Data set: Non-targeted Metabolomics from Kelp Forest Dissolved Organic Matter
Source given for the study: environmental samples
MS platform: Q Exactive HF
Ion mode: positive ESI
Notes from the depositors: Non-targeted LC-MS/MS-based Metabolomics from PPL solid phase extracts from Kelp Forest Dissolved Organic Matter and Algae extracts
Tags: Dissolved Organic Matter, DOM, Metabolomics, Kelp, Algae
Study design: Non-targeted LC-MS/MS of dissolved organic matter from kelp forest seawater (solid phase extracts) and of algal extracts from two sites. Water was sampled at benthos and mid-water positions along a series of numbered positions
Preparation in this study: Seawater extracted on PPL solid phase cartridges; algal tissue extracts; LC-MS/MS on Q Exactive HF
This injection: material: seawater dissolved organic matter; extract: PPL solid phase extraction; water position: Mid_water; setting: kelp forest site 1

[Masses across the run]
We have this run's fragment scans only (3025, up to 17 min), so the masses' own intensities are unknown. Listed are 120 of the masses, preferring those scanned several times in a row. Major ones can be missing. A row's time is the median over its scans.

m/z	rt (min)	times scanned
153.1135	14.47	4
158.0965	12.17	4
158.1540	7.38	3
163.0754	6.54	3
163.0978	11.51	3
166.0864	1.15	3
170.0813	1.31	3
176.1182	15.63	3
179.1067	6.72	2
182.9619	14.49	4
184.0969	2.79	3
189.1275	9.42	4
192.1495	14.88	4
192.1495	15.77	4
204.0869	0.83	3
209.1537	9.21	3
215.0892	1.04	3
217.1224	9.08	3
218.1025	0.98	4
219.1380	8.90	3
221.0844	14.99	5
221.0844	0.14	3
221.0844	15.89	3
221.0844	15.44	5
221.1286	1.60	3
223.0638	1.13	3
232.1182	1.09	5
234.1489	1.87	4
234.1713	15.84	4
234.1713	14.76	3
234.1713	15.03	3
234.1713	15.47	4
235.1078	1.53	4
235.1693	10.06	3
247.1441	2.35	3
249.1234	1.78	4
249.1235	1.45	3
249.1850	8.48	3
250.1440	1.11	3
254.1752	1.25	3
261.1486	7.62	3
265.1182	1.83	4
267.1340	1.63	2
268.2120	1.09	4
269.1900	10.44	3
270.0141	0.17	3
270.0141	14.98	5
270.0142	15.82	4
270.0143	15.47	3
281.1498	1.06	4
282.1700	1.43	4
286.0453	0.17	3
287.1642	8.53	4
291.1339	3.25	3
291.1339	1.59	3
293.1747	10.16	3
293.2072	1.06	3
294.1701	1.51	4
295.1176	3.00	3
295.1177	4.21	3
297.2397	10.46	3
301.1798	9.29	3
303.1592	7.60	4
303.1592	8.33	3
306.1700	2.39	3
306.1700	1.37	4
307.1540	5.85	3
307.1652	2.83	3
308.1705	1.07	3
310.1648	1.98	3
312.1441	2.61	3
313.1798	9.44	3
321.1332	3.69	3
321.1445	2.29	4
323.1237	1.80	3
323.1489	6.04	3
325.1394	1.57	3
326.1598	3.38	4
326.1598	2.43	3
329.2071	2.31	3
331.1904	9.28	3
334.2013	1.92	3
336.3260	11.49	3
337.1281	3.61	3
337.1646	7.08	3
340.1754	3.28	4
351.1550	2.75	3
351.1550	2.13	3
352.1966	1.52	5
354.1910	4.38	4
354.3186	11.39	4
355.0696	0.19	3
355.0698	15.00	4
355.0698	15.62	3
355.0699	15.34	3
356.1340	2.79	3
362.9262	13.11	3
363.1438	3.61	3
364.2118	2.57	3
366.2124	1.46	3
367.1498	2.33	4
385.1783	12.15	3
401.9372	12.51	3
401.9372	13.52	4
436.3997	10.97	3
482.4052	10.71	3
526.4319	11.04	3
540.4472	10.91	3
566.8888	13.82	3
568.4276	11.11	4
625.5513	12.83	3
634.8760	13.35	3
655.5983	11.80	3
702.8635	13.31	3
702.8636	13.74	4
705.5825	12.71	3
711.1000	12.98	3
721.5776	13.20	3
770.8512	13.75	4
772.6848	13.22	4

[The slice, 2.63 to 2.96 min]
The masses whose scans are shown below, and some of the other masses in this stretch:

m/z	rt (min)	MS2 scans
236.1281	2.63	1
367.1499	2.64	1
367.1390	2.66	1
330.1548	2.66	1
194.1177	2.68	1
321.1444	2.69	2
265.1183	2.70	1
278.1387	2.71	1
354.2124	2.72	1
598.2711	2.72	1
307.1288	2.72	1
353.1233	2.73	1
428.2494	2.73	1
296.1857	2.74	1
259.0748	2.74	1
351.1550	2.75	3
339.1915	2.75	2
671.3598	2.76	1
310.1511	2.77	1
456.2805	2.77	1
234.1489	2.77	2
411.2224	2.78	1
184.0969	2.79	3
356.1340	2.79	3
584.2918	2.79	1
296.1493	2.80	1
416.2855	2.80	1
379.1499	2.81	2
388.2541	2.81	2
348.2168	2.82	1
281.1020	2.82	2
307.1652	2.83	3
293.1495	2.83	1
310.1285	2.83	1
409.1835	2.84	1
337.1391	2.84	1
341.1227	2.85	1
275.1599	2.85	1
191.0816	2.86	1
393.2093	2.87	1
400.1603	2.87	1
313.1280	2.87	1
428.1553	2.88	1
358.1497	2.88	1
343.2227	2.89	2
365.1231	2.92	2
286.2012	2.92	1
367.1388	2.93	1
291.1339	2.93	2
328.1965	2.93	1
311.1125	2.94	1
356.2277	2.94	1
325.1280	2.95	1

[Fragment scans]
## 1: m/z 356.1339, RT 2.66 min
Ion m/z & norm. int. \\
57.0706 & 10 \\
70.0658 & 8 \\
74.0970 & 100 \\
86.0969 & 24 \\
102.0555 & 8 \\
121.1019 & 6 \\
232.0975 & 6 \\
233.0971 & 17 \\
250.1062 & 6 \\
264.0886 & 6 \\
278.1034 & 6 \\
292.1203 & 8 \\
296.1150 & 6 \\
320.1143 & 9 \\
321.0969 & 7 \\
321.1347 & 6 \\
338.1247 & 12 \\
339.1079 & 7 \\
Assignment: Ion formula probably C16H22NO8+.
Peaks:
339.1079 C16H19O8+
338.1247 C16H20NO7+
321.0969 C16H17O7+
320.1143 C16H18NO6+
278.1034 C14H16NO5+
232.0975 C13H14NO3+
121.1019 C9H13+
102.0555 C4H8NO2+
86.0969 C5H12N+
74.0970 C4H12N+
70.0658 C4H8N+
57.0706 C4H9+

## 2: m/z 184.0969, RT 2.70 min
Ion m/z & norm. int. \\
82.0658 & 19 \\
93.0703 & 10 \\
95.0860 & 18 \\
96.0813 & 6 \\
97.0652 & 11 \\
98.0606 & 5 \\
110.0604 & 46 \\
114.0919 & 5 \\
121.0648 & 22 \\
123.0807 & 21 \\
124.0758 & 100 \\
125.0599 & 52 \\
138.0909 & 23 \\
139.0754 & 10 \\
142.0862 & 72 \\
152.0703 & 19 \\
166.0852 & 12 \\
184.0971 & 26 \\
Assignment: Ion formula C9H14NO3+; adduct and structure open.
Peaks:
184.0971 C9H14NO3+ (precursor)
152.0703 C8H10NO2+
142.0862 C7H12NO2+
139.0754 C8H11O2+
138.0909 C8H12NO+
125.0599 C7H9O2+
124.0758 C7H10NO+
123.0807 C8H11O+
121.0648 C8H9O+
114.0919 C6H12NO+
110.0604 C6H8NO+
98.0606 C5H8NO+
97.0652 C6H9O+
96.0813 C6H10N+
95.0860 C7H11+
93.0703 C7H9+
82.0658 C5H8N+

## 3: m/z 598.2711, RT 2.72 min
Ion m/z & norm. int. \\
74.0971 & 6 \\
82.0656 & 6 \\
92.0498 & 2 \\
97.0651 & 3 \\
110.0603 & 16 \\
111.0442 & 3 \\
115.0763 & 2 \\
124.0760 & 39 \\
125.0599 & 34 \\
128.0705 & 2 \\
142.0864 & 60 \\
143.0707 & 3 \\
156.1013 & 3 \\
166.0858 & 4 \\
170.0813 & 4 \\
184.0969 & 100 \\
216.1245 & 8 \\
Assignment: Ion formula probably C25H44NO15+.
Peaks:
216.1245 C10H18NO4+
184.0969 C9H14NO3+
170.0813 C8H12NO3+
166.0858 C9H12NO2+
142.0864 C7H12NO2+
125.0599 C7H9O2+
124.0760 C7H10NO+
110.0603 C6H8NO+
82.0656 C5H8N+
74.0971 C4H12N+

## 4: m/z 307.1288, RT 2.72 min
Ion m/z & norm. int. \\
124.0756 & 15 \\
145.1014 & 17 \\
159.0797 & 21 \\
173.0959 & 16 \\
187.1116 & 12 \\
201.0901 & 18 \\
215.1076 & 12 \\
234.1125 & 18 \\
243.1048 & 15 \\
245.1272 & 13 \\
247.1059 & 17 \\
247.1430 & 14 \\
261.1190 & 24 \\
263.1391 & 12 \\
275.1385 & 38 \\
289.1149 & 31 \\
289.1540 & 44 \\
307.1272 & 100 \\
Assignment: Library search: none. No formula scored well. Losses from the precursor: CO2 to 263.1391. Low-mass fragments fit 145.1014 C11H13+, 124.0756 C7H10NO+.

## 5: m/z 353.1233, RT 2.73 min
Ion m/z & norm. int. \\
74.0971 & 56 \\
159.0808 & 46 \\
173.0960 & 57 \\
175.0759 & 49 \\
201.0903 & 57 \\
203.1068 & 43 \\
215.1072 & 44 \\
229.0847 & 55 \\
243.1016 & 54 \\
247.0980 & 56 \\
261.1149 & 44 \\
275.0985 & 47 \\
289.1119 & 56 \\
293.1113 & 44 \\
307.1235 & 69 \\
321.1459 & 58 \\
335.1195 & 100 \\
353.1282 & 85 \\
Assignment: Ion formula probably C17H21O8+.
Peaks:
353.1282 C17H21O8+ (precursor)
247.0980 C14H15O4+
243.1016 C15H15O3+
215.1072 C14H15O2+
203.1068 C13H15O2+
175.0759 C11H11O2+
173.0960 C12H13O+
159.0808 C11H11O+

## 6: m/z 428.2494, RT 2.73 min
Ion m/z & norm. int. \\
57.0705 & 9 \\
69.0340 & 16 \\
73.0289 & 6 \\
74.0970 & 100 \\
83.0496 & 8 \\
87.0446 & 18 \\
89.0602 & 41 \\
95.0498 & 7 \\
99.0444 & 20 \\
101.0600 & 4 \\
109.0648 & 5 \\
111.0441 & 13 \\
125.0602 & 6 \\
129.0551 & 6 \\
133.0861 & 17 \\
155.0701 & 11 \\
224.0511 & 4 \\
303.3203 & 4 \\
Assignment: Ion formula probably C18H38NO10+. Another ion of the same compound would help confirm this.
Peaks:
155.0701 C8H11O3+
133.0861 C6H13O3+
129.0551 C6H9O3+
125.0602 C7H9O2+
111.0441 C6H7O2+
109.0648 C7H9O+
101.0600 C5H9O2+
99.0444 C5H7O2+
95.0498 C6H7O+
89.0602 C4H9O2+
87.0446 C4H7O2+
83.0496 C5H7O+
73.0289 C3H5O2+
69.0340 C4H5O+
57.0705 C4H9+

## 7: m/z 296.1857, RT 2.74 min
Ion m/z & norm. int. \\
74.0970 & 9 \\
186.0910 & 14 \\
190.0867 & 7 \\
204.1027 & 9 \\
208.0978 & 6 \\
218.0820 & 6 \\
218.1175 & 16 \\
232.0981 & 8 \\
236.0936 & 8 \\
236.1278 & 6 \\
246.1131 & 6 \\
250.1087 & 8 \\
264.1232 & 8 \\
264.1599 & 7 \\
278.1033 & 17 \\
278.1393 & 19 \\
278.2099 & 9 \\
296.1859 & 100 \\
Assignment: Ion formula probably C16H26NO4+.

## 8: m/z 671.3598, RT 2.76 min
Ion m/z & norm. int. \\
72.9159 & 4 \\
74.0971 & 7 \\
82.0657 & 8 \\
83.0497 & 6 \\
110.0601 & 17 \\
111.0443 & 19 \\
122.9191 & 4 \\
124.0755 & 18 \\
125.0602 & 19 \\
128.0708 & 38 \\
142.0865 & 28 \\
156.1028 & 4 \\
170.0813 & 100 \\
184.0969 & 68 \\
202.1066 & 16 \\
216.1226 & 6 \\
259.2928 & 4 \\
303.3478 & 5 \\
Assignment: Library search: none. No formula scored well. Low-mass fragments fit 170.0813 C8H12NO3+, 142.0865 C7H12NO2+, 128.0708 C6H10NO2+, 125.0602 C7H9O2+, 124.0755 C7H10NO+, 111.0443 C6H7O2+, 110.0601 C6H8NO+, 83.0497 C5H7O+, 82.0657 C5H8N+, 74.0971 C4H12N+.

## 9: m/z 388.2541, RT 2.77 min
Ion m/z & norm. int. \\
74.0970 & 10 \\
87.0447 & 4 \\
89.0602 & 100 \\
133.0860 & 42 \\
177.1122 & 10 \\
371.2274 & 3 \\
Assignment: [M+NH4]+ of C16H34O9: Octaethylene glycol, OCCOCCOCCOCCOCCOCCOCCOCCO. Class: Organooxygen compounds.
Peaks:
177.1122 C8H17O4+ (*CCOCCOCCOCCO)
133.0860 C6H13O3+ (*CCOCCOCCO)
89.0602 C4H9O2+ (*CCOCCO)
87.0447 C4H7O2+
Candidates for C16H34O9 [M+NH4]+, with the chance of each:
Octaethylene glycol, OCCOCCOCCOCCOCCOCCOCCOCCO (91%)
other (9%)

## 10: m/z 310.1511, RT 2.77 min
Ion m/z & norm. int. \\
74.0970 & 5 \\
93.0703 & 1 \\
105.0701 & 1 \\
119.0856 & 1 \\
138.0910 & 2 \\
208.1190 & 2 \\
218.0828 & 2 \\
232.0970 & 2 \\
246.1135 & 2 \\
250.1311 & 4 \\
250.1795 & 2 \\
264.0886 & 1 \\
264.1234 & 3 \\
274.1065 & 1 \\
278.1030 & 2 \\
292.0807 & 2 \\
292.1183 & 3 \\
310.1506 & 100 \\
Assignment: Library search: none. No formula scored well. Losses from the precursor: C2H4O2 to 250.1311. Low-mass fragments fit 119.0856 C9H11+, 105.0701 C8H9+, 93.0703 C7H9+, 74.0970 C4H12N+.

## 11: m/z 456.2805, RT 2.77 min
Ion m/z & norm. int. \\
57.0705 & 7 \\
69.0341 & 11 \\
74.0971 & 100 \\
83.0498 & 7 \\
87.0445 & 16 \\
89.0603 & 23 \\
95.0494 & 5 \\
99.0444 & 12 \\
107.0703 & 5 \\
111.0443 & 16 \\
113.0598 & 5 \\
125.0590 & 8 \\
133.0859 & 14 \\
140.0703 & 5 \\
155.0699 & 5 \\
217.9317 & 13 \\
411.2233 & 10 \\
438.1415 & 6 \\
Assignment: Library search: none. Candidate ion formulas, none certain: C20H42NO10+ 0.73. Under C20H42NO10+: assigned product ions: 411.2233 C18H35O10+, 155.0699 C8H11O3+, 133.0859 C6H13O3+, 113.0598 C6H9O2+, 111.0443 C6H7O2+, 107.0703 C4H11O3+, 99.0444 C5H7O2+, 95.0494 C6H7O+, 89.0603 C4H9O2+, 87.0445 C4H7O2+, 83.0498 C5H7O+, 69.0341 C4H5O+, 57.0705 C4H9+. Losses from the precursor: C2H7N to 411.2233.

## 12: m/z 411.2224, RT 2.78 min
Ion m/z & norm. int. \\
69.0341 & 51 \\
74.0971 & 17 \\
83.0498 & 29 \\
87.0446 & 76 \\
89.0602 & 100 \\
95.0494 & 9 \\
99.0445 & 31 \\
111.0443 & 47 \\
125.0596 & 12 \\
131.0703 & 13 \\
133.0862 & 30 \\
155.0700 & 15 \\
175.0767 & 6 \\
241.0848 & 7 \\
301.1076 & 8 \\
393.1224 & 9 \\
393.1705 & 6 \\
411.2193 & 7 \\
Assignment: Ion C18H35O10+, likely [M+H]+ of C18H34O10; structure open.
Peaks:
411.2193 C18H35O10+ (precursor)
175.0767 C11H11O2+
155.0700 C8H11O3+
133.0862 C6H13O3+
131.0703 C6H11O3+
125.0596 C7H9O2+
111.0443 C6H7O2+
99.0445 C5H7O2+
95.0494 C6H7O+
89.0602 C4H9O2+
87.0446 C4H7O2+
83.0498 C5H7O+
69.0341 C4H5O+
Candidates for C18H34O10 [M+H]+, with the chance of each:
OCCOCCOCCOC1COC2C(OCCOCCOCCO)COC12 (in silico) (10%)
other (90%)

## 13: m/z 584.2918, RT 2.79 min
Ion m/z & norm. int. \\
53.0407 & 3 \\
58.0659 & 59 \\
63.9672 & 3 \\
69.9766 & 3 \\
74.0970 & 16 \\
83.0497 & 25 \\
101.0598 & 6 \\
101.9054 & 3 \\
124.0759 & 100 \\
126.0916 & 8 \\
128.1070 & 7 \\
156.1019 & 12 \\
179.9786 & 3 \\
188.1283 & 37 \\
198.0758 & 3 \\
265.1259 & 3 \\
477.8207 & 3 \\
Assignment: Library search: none. No formula scored well. Low-mass fragments fit 156.1019 C8H14NO2+, 128.1070 C7H14NO+, 126.0916 C7H12NO+, 124.0759 C7H10NO+, 101.0598 C5H9O2+, 83.0497 C5H7O+, 74.0970 C4H12N+.

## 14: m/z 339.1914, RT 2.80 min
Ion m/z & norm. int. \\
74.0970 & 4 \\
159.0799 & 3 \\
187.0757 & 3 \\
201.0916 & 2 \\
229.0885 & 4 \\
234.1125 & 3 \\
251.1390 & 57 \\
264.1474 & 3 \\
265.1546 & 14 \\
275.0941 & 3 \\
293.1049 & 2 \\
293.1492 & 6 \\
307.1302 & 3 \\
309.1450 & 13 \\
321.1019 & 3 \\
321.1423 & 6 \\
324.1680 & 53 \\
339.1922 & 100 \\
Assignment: Ion formula probably C17H27N2O5+. A better scan would help confirm this.
Peaks:
339.1922 C17H27N2O5+ (precursor)
324.1680 C16H24N2O5+•
309.1450 C15H21N2O5+
265.1546 C14H21N2O3+
251.1390 C13H19N2O3+
234.1125 C13H16NO3+
159.0799 C11H11O+
74.0970 C4H12N+

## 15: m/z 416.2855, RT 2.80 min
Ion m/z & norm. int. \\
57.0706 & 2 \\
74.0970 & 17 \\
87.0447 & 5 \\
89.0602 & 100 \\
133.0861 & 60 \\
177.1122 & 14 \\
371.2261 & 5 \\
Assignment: Ion C18H42NO9+, likely [M+NH4]+ of C18H38O9; structure open. Class: Organooxygen compounds.
Peaks:
177.1122 C8H17O4+
133.0861 C6H13O3+
89.0602 C4H9O2+
87.0447 C4H7O2+
Candidates for C18H38O9 [M+NH4]+, with the chance of each:
3,6,9,12,15,18,21,24-octaoxahexacosan-1-ol, CCOCCOCCOCCOCCOCCOCCOCCOCCO (41%)
other (59%)

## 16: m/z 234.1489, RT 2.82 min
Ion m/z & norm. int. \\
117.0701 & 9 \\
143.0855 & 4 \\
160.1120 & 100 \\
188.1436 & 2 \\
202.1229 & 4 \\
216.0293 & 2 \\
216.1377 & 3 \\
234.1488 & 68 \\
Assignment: Ion formula C14H20NO2+; adduct and structure open.
Peaks:
234.1488 C14H20NO2+ (precursor)
202.1229 C13H16NO+
160.1120 C11H14N+
117.0701 C9H9+

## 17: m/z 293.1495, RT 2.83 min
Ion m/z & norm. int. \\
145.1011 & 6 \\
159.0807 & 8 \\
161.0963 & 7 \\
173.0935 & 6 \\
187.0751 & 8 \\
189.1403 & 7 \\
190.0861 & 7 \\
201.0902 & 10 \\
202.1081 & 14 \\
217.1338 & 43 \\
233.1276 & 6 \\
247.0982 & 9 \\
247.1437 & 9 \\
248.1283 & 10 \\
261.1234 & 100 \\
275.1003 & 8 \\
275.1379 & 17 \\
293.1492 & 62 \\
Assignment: Ion formula C15H21N2O4+; adduct and structure open.
Peaks:
293.1492 C15H21N2O4+ (precursor)
261.1234 C14H17N2O3+
248.1283 C14H18NO3+
217.1338 C13H17N2O+
202.1081 C9H16NO4+
190.0861 C11H12NO2+
187.0751 C12H11O2+
173.0935 C7H13N2O3+
161.0963 C11H13O+
159.0807 C11H11O+
145.1011 C11H13+

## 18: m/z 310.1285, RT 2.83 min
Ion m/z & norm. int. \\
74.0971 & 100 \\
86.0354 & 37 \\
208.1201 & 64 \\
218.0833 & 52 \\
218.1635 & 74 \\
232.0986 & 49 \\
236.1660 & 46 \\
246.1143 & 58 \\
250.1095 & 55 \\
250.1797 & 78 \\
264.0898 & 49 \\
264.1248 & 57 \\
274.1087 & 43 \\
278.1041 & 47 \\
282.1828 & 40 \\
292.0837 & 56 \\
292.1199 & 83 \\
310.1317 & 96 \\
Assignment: Ion formula probably C15H20NO6+.

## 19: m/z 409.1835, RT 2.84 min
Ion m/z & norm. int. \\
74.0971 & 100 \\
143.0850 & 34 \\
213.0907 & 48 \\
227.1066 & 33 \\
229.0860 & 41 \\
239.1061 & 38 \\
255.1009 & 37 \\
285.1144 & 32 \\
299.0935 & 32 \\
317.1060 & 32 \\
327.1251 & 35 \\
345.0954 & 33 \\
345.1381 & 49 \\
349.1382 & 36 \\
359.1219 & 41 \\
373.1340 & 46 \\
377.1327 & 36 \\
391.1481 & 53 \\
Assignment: Elutes with scan 9, and together they fit one molecule, C16H34O9, as [M+NH4]+ there and [M+K]+ here. Going by this scan only: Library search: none. No formula scored well. Low-mass fragments fit 74.0971 C4H12N+.

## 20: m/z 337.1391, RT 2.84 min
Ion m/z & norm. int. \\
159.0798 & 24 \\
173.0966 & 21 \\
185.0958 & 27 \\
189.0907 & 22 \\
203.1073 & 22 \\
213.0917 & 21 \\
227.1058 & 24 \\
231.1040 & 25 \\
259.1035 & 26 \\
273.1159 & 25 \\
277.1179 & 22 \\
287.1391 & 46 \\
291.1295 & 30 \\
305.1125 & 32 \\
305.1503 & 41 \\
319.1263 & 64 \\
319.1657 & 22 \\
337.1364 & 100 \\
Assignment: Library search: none. No formula scored well. Losses from the precursor: CH4O to 305.1125, C2H4O2 to 277.1179.

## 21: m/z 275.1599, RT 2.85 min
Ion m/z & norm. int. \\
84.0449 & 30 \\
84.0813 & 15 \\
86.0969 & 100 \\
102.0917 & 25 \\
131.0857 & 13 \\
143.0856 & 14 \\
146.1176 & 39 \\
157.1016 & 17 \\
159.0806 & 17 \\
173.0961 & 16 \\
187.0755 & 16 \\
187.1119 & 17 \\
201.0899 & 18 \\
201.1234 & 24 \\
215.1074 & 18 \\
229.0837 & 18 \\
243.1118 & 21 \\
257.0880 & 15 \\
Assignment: Ion formula probably C12H23N2O5+. Class: Carboxylic acids and derivatives.
Peaks:
201.1234 C9H17N2O3+
159.0806 C11H11O+
146.1176 C7H16NO2+
143.0856 C11H11+
131.0857 C10H11+
102.0917 C5H12NO+
86.0969 C5H12N+
84.0813 C5H10N+
84.0449 C4H6NO+

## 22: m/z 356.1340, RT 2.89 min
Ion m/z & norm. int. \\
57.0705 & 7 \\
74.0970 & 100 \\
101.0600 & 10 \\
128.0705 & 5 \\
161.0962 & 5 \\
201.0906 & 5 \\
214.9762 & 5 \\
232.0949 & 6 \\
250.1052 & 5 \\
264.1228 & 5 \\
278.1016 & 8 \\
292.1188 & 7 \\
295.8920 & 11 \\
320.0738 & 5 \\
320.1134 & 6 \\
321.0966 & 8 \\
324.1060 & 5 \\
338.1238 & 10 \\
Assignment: Ion formula C16H22NO8+; adduct and structure open.
Peaks:
338.1238 C16H20NO7+
320.1134 C16H18NO6+
292.1188 C15H18NO5+
264.1228 C14H18NO4+
201.0906 C13H13O2+
161.0962 C11H13O+
128.0705 C6H10NO2+
101.0600 C5H9O2+
74.0970 C4H12N+
57.0705 C4H9+

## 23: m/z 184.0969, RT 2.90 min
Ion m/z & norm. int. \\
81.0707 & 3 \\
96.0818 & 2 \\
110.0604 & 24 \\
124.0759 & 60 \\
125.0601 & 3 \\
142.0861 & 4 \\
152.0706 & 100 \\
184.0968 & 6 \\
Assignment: Ion C9H14NO3+, likely [M+H]+ of C9H13NO3; structure open.
Peaks:
184.0968 C9H14NO3+ (precursor)
152.0706 C8H10NO2+
124.0759 C7H10NO+
110.0604 C6H8NO+

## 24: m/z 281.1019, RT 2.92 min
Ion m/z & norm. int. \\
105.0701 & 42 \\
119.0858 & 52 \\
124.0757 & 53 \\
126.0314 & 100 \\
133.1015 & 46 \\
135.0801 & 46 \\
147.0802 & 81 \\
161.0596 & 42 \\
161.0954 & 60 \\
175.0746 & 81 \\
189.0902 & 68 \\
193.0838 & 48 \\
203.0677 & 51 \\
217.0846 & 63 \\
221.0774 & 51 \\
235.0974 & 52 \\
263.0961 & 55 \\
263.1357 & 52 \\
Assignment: Ion C14H17O6+, likely [M+H]+ of C14H16O6; structure open. A better scan would help confirm this.
Peaks:
235.0974 C13H15O4+
161.0596 C10H9O2+
147.0802 C10H11O+
135.0801 C9H11O+
133.1015 C10H13+
126.0314 C6H6O3+•
119.0858 C9H11+
105.0701 C8H9+

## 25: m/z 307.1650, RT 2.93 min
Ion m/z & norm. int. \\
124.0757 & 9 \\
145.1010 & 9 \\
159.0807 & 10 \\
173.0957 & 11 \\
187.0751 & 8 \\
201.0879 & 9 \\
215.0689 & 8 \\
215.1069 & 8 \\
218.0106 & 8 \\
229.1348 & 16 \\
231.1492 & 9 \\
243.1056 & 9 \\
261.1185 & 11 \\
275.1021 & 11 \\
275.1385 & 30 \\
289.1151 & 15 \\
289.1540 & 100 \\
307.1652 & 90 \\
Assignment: Ion C16H23N2O4+, likely [M+H]+ of C16H22N2O4; structure open.

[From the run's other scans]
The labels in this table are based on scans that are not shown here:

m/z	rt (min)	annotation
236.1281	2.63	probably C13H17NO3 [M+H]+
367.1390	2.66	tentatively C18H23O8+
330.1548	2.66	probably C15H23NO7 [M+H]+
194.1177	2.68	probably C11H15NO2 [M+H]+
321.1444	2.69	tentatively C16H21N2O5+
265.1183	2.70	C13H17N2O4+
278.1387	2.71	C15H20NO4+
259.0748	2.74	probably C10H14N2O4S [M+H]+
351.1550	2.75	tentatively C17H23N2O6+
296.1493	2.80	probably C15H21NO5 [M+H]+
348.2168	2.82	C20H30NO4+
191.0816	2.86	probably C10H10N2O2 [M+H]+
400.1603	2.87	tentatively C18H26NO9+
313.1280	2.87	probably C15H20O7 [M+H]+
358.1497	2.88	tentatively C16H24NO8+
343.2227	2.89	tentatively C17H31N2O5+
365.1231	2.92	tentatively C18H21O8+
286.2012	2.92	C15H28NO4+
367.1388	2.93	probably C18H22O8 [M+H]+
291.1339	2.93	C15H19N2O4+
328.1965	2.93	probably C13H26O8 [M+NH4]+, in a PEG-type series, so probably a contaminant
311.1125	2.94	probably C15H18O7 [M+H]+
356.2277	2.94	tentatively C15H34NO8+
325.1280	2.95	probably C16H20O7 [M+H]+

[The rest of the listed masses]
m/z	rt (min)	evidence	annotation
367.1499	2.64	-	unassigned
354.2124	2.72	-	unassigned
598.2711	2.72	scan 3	tentatively C25H44NO15+
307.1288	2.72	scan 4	unassigned
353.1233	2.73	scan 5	tentatively C17H21O8+
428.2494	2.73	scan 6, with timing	probably [M+NH4]+ of the molecule that gives 411.2224 (C18H34O10), in a PEG-type series, so probably a contaminant
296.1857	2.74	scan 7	tentatively C16H26NO4+
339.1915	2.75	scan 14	tentatively C17H27N2O5+
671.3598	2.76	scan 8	unassigned
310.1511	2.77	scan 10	unassigned
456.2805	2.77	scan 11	unassigned
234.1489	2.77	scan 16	C14H20NO2+
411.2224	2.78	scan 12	probably C18H34O10 [M+H]+, in a PEG-type series, so probably a contaminant
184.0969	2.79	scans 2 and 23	probably C9H13NO3 [M+H]+
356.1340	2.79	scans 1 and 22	tentatively C16H22NO8+
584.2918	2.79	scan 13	unassigned
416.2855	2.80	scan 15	probably C18H38O9 [M+NH4]+, in a PEG-type series, so probably a contaminant
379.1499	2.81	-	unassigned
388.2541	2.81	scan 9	Octaethylene glycol, C16H34O9 [M+NH4]+, usually a lab contaminant
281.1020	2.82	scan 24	probably C14H16O6 [M+H]+
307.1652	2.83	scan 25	probably C16H22N2O4 [M+H]+
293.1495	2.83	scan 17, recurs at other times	C15H21N2O4+ (perhaps background, or a peak's tail)
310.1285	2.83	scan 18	tentatively C15H20NO6+
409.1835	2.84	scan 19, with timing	probably [M+K]+ of the molecule that gives 388.2541 (Octaethylene glycol), usually a lab contaminant
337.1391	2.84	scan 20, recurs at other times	unassigned (perhaps background, or a peak's tail)
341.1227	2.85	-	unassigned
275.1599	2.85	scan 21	tentatively C12H23N2O5+
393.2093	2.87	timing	probably [M+Na]+ of the molecule that gives 388.2541 (Octaethylene glycol), usually a lab contaminant
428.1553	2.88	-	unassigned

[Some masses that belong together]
- At 2.78 min, 2 masses probably come from one molecule, C18H34O10, in a PEG-type series, so probably a contaminant: 411.2224 [M+H]+ and 428.2494 [M+NH4]+.
- At 2.81 min, 3 masses probably come from one molecule, Octaethylene glycol (C16H34O9), usually a lab contaminant: 388.2541 [M+NH4]+, 393.2093 [M+Na]+ and 409.1835 [M+K]+.